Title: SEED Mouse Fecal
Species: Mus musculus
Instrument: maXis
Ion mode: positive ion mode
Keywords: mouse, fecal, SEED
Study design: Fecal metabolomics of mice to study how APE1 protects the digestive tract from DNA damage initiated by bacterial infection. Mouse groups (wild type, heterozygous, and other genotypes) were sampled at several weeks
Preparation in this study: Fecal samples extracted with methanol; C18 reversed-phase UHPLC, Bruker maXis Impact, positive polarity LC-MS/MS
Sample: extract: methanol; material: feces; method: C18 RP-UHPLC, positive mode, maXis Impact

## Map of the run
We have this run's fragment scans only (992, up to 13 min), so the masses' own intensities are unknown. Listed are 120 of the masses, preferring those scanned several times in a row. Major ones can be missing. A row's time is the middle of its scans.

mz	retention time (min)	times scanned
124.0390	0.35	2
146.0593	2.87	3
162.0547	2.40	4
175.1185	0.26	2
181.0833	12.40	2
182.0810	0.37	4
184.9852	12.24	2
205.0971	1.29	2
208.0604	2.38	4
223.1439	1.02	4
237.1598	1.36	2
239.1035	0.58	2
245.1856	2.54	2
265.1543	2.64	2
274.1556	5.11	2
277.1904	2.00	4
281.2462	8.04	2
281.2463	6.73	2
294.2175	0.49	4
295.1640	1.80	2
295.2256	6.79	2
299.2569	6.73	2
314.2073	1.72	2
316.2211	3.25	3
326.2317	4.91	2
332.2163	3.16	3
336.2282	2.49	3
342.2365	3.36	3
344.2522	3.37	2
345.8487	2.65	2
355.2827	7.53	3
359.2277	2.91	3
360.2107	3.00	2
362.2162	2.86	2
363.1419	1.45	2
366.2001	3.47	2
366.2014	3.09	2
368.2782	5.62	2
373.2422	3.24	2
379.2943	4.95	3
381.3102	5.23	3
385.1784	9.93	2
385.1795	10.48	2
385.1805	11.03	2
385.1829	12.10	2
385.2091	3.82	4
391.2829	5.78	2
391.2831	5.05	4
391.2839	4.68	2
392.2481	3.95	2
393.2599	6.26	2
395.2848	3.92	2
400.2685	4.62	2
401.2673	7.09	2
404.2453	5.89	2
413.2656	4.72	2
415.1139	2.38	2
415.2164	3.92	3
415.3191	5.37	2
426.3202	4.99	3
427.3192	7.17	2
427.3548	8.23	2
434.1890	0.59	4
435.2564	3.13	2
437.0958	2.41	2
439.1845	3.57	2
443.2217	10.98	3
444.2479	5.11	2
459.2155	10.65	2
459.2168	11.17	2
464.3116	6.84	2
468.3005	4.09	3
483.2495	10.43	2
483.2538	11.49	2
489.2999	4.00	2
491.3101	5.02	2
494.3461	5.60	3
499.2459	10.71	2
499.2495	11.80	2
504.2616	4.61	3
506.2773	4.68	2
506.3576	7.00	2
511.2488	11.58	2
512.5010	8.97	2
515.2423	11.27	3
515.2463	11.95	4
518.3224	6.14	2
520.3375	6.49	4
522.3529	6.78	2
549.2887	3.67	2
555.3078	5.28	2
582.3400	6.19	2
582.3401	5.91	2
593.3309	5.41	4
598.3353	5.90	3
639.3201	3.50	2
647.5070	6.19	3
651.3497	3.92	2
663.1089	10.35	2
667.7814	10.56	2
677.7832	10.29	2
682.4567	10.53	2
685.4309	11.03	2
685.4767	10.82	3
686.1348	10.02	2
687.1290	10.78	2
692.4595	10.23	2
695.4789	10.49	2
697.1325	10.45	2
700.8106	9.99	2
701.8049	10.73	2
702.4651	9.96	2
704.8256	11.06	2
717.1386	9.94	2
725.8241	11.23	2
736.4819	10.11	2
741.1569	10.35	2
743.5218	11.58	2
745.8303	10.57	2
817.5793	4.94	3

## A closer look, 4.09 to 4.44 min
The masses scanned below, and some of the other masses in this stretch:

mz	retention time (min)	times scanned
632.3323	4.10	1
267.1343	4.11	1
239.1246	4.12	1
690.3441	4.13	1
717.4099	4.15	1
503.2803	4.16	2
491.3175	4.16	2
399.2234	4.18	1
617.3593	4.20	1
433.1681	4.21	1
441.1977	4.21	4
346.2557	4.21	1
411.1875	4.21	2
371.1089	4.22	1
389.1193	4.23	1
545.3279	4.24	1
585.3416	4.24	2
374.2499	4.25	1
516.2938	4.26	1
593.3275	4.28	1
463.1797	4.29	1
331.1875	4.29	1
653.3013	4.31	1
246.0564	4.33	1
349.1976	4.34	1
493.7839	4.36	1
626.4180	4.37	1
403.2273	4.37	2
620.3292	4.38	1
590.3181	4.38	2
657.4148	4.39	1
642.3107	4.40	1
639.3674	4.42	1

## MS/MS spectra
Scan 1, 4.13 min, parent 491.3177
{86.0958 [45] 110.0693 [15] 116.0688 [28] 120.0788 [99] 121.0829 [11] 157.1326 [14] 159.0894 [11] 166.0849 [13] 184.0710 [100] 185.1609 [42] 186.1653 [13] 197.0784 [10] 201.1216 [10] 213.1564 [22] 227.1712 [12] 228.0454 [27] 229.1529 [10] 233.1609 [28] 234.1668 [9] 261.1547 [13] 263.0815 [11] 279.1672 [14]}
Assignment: Small ions: 157.1326 C8H17N2O+, 86.0958 C5H12N+.

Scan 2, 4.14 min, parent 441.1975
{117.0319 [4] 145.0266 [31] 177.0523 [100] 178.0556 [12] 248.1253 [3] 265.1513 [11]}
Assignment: No annotation.

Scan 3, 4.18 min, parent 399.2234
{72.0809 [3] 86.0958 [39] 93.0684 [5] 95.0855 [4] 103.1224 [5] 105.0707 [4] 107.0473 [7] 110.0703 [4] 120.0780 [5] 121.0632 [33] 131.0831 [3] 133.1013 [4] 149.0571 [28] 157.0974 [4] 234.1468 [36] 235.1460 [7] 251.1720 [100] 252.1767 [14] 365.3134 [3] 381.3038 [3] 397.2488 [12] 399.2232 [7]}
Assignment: Small ions: 103.1224 C5H15N2+, 86.0958 C5H12N+. Commonly read as 86.0958 (leucine or isoleucine immonium), though other structures fit.

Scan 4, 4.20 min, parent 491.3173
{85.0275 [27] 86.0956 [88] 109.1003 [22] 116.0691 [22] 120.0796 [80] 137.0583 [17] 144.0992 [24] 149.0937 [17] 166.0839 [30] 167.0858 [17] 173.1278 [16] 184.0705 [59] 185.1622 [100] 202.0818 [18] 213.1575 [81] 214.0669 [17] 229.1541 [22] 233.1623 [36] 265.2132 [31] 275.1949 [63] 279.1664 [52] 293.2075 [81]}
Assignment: Small ions: 173.1278 C8H17N2O2+, 120.0796 C8H10N+, 109.1003 C8H13+, 86.0956 C5H12N+, 85.0275 C4H5O2+. Commonly read as 120.0796 (phenylalanine immonium), though other structures fit. Formula candidates: C21H43N6O7+, score 0.08.

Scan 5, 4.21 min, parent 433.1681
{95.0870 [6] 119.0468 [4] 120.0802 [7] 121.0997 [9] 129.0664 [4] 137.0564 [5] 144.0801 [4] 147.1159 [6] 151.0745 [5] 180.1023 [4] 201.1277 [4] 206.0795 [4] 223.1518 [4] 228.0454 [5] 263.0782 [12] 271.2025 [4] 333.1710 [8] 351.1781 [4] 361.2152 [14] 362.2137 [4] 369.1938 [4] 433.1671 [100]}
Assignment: Small ions: 147.1159 C11H15+, 144.0801 C10H10N+, 120.0802 C8H10N+. Commonly read as 120.0802 (phenylalanine immonium), though other structures fit.

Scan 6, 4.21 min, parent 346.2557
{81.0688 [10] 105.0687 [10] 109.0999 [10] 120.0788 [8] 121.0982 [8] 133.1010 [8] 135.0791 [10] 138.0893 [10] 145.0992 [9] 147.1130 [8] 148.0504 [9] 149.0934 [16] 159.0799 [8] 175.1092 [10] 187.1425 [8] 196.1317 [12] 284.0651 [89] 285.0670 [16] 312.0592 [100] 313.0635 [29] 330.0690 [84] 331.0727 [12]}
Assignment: Tentative composition C18H36NO5+. This scan alone may not settle the call. Some main peaks are unassigned, so the spectrum may be mixed.

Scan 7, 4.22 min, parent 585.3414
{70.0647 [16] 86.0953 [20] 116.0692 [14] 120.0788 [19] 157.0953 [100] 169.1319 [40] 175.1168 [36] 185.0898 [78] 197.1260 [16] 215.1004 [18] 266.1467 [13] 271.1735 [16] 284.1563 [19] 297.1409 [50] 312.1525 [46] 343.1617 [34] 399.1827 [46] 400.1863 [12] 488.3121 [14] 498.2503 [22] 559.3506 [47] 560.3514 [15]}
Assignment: Small ions: 116.0692 C5H10NO2+, 86.0953 C5H12N+, 70.0647 C4H8N+. Commonly read as 86.0953 (leucine or isoleucine immonium), 70.0647 (proline immonium), though other structures fit.

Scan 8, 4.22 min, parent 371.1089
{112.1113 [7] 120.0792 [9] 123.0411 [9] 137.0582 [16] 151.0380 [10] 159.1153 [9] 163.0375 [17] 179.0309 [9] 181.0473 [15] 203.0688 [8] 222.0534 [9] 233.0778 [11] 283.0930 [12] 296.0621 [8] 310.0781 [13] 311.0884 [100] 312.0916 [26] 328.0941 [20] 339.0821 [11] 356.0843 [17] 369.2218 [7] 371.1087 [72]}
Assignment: Tentative composition C20H19O7+. This scan alone may not settle the call.
Fragment ions: 371.1087 = precursor; 311.0884 = C18H15O5+ loss of C2H4O2; 203.0688 = C12H11O3+; 163.0375 = C9H7O3+; 159.1153 = C12H15+; 151.0380 = C8H7O3+; 137.0582 = C8H9O2+

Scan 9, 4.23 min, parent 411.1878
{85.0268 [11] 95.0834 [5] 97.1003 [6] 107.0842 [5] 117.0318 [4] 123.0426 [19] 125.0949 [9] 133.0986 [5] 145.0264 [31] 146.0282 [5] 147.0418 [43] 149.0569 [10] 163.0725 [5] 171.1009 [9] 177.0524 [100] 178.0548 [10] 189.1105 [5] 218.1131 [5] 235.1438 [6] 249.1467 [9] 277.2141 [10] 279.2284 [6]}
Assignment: Tentative composition C23H27N2O5+. This scan alone may not settle the call.

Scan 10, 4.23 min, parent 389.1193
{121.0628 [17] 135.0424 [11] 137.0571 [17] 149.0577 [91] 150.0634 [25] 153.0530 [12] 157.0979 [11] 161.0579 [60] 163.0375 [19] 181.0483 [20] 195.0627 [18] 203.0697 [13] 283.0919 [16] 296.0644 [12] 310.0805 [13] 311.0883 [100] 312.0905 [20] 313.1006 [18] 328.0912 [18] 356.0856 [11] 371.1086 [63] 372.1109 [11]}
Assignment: Neutral losses: H2O to 371.1086.

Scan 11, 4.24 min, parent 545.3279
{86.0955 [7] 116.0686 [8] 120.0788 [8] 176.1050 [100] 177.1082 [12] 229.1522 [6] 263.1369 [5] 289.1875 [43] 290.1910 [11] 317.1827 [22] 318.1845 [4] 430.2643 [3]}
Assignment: Ion C29H45N4O6+, likely [M+H]+ of C29H44N4O6; structure open.
Fragment ions: 317.1827 = C18H25N2O3+; 263.1369 = C14H19N2O3+; 176.1050 = C9H12N4+•; 86.0955 = C5H12N+

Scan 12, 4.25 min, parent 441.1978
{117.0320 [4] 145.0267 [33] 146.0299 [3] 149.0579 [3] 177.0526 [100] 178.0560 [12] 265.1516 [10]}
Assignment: Tentative composition C24H29N2O6+. This scan alone may not settle the call. Some main peaks are unassigned, so the spectrum may be mixed.

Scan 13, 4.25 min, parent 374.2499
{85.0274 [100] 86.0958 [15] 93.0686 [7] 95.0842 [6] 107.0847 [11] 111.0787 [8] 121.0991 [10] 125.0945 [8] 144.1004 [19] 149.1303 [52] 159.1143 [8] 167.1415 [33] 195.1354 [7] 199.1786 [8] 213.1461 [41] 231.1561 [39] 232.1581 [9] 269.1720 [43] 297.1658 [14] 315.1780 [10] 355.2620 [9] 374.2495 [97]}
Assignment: Small ions: 107.0847 C8H11+, 95.0842 C7H11+, 93.0686 C7H9+, 86.0958 C5H12N+, 85.0274 C4H5O2+. Commonly read as 86.0958 (leucine or isoleucine immonium), though other structures fit.

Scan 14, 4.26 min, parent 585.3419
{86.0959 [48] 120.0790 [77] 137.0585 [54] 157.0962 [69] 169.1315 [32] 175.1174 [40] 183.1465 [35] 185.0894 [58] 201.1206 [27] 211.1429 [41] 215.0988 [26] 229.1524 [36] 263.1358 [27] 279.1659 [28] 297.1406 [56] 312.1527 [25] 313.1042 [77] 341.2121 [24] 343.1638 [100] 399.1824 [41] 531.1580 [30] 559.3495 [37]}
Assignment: Small ions: 157.0962 C7H13N2O2+, 86.0959 C5H12N+. Commonly read as 86.0959 (leucine or isoleucine immonium), though other structures fit.

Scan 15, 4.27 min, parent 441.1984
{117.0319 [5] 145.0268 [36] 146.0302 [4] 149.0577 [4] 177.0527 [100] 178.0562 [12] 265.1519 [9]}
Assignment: [M+H]+ of C24H28N2O6; best candidate, uncertain: Diferuloyl putrescine, COc1cc(C=CC(=O)NCCCCNC(=O)C=Cc2ccc(O)c(OC)c2)ccc1O. Class: Cinnamic acids and derivatives. This scan alone may not settle the call.
Ranked candidates for C24H28N2O6 [M+H]+: Diferuloyl putrescine, COc1cc(C=CC(=O)NCCCCNC(=O)C=Cc2ccc(O)c(OC)c2)ccc1O 69%; none of these 31%
Fragment ions: 177.0527 = C10H9O3+; 145.0268 = C9H5O2+; 117.0319 = C8H5O+

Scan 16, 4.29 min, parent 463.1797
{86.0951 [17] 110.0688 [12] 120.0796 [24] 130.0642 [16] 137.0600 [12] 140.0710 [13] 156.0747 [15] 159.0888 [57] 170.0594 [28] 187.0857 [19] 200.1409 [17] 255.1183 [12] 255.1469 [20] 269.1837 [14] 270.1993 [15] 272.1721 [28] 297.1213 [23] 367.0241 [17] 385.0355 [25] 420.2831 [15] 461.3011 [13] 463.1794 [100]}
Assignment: Small ions: 130.0642 C9H8N+, 120.0796 C8H10N+. Commonly read as 130.0642 (indole methylene), 120.0796 (phenylalanine immonium), though other structures fit.

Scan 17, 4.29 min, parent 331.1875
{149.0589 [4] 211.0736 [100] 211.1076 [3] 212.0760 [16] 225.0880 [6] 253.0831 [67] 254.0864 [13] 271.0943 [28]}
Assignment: Tentative composition C20H27O4+. This scan alone may not settle the call. Some main peaks are unassigned, so the spectrum may be mixed.

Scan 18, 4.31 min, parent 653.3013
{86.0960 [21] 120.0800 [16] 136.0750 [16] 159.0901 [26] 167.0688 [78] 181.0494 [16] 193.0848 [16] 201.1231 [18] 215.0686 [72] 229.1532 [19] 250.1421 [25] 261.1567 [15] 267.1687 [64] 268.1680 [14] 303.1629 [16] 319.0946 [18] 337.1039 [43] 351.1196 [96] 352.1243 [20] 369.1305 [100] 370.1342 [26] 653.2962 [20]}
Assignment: Small ions: 159.0901 C10H11N2+, 136.0750 C8H10NO+, 120.0800 C8H10N+, 86.0960 C5H12N+. Commonly read as 159.0901 (tryptophan immonium), 136.0750 (tyrosine immonium), 120.0800 (phenylalanine immonium), though other structures fit. Formula candidates: C33H46N2NaO10+, score 0.08.

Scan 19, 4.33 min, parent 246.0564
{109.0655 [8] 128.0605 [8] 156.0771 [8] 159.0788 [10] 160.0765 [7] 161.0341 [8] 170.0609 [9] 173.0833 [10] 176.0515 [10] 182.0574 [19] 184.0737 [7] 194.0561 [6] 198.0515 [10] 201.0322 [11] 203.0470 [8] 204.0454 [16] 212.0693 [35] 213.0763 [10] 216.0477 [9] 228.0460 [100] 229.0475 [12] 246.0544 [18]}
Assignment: Tentative composition C13H12NO2S+. This scan alone may not settle the call.
Ranked candidates for C13H11NO2S [M+H]+: 2-(2-aminophenyl)sulfanylbenzoic acid, Nc1ccccc1Sc1ccccc1C(=O)O 10%; 2-methyl-10H-phenothiazine 5,5-dioxide, Cc1ccc2c(c1)Nc1ccccc1S2(=O)=O 3%; O=C(O)c1cc2n(c1-c1ccccc1)CSC2 3%; none of these 84%
Fragment ions: 246.0544 = precursor; 228.0460 = C13H10NOS+ loss of H2O; 216.0477 = C12H10NOS+ loss of CH2O; 213.0763 = C13H11NO2+•; 212.0693 = C13H10NO2+ loss of H2S; 176.0515 = C10H10NS+ loss of C3H2O2; 159.0788 = C11H11O+ loss of C2HNOS

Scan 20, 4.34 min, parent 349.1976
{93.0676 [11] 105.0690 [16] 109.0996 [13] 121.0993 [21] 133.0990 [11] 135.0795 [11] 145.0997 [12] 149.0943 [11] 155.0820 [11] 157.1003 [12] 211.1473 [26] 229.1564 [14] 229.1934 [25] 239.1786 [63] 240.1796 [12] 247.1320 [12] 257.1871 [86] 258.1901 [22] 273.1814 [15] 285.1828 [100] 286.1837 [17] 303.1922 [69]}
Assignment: Tentative composition C20H29O5+. This ion alone may not settle the call.

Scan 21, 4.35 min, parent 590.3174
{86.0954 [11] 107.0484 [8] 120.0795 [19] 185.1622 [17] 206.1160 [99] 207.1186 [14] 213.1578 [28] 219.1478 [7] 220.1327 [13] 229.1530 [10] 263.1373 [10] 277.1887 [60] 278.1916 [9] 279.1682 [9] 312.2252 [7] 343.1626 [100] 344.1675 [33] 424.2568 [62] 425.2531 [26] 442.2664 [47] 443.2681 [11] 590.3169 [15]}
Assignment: Tentative composition C34H44N3O6+.
Ranked candidates for C34H43N3O6 [M+H]+: O=C(CCc1ccc(O)cc1)NCCCCN(CCCNC(=O)CCc1ccc(O)cc1)C(=O)CCc1ccc(O)cc1 (in silico) 14%; none of these 86%
Fragment ions: 590.3169 = precursor; 442.2664 = C25H36N3O4+; 425.2531 = C26H35NO4+•; 424.2568 = C25H34N3O3+; 343.1626 = C19H23N2O4+; 312.2252 = C16H30N3O3+; 279.1682 = C15H23N2O3+; 277.1887 = C16H25N2O2+; 263.1373 = C14H19N2O3+; 229.1530 = C11H21N2O3+; 220.1327 = C13H18NO2+; 219.1478 = C13H19N2O+; 213.1578 = C11H21N2O2+; 206.1160 = C12H16NO2+; 120.0795 = C8H10N+; 107.0484 = C7H7O+; 86.0954 = C5H12N+

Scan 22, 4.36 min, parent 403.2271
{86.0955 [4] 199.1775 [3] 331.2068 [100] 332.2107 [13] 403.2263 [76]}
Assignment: Ion C18H36NaO8+, likely [M+Na]+ of C18H36O8; structure open.
Fragment ions: 403.2263 = precursor; 331.2068 = C15H32NaO6+ loss of C3H4O2

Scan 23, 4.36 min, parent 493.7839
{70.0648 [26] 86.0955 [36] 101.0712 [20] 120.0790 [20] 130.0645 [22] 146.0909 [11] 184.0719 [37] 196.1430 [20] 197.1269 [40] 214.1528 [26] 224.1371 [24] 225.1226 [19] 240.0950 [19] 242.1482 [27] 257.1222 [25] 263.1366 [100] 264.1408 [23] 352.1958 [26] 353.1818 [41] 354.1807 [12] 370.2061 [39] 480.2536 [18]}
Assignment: Small ions: 146.0909 C5H12N3O2+, 130.0645 C9H8N+, 86.0955 C5H12N+, 70.0648 C4H8N+. Commonly read as 130.0645 (indole methylene), 70.0648 (proline immonium), though other structures fit.

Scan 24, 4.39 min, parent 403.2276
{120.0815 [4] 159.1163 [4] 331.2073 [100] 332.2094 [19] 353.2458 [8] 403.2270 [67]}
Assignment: Ion C18H36NaO8+, likely [M+Na]+ of C18H36O8; structure open.
Fragment ions: 403.2270 = precursor; 331.2073 = C15H32NaO6+ loss of C3H4O2

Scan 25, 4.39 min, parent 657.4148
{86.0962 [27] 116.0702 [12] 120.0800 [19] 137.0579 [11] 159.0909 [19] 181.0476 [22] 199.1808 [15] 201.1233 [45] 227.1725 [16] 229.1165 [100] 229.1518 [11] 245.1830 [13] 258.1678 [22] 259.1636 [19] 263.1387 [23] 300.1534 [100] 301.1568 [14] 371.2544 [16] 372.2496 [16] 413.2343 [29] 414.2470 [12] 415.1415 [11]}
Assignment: Tentative composition C31H57N6O9+.
Fragment ions: 414.2470 = C21H36NO7+; 413.2343 = C14H33N6O8+; 300.1534 = C13H22N3O5+; 263.1387 = C14H19N2O3+; 259.1636 = C12H23N2O4+; 258.1678 = C13H24NO4+; 229.1165 = C10H17N2O4+; 201.1233 = C9H17N2O3+; 159.0909 = C10H11N2+; 137.0579 = C6H7N3O+•; 120.0800 = C8H10N+; 116.0702 = C5H10NO2+; 86.0962 = C5H12N+

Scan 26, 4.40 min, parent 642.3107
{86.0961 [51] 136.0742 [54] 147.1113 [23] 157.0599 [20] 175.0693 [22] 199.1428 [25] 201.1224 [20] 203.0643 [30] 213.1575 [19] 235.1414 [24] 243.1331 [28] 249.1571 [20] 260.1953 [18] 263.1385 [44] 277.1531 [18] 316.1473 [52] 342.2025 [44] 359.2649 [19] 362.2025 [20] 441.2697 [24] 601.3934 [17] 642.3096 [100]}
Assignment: Small ions: 157.0599 C6H9N2O3+, 147.1113 C6H15N2O2+, 86.0961 C5H12N+. Commonly read as 86.0961 (leucine or isoleucine immonium), though other structures fit.

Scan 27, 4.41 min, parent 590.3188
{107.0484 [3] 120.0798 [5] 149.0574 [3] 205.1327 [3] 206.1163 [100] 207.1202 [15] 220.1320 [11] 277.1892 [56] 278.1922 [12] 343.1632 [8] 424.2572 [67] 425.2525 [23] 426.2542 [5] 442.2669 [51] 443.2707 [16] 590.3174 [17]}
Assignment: Tentative composition C34H44N3O6+.
Ranked candidates for C34H43N3O6 [M+H]+: O=C(CCc1ccc(O)cc1)NCCCCN(CCCNC(=O)CCc1ccc(O)cc1)C(=O)CCc1ccc(O)cc1 (in silico) 14%; none of these 86%
Fragment ions: 590.3174 = precursor; 442.2669 = C25H36N3O4+; 425.2525 = C26H35NO4+•; 424.2572 = C25H34N3O3+; 343.1632 = C19H23N2O4+; 277.1892 = C16H25N2O2+; 220.1320 = C13H18NO2+; 206.1163 = C12H16NO2+; 120.0798 = C8H10N+

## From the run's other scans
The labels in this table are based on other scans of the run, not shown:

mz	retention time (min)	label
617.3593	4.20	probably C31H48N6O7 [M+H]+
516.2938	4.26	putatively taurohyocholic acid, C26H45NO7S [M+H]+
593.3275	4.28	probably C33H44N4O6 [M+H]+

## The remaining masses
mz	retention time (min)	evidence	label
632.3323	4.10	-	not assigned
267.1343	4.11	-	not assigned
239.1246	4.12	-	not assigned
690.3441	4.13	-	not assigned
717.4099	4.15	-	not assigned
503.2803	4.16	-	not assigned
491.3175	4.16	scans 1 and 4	not assigned
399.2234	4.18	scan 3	not assigned
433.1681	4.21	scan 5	not assigned
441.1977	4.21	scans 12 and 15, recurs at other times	tentatively Diferuloyl putrescine, C24H28N2O6 [M+H]+ (perhaps background, or a peak's tail)
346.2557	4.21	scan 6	tentatively C18H36NO5+ (the spectrum may be mixed)
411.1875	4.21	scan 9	tentatively C23H27N2O5+
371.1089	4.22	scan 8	tentatively C20H19O7+
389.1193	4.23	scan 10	not assigned
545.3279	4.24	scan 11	probably C29H44N4O6 [M+H]+
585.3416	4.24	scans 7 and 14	not assigned
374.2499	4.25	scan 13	not assigned
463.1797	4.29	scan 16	not assigned
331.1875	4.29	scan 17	tentatively C20H27O4+ (the spectrum may be mixed)
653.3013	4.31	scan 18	not assigned
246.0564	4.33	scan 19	tentatively C13H12NO2S+
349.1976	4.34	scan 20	tentatively C20H29O5+
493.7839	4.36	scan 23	not assigned
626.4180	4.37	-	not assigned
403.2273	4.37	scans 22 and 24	probably C18H36O8 [M+Na]+
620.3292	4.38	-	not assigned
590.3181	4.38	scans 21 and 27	tentatively C34H44N3O6+
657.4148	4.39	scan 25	tentatively C31H57N6O9+
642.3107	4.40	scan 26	not assigned
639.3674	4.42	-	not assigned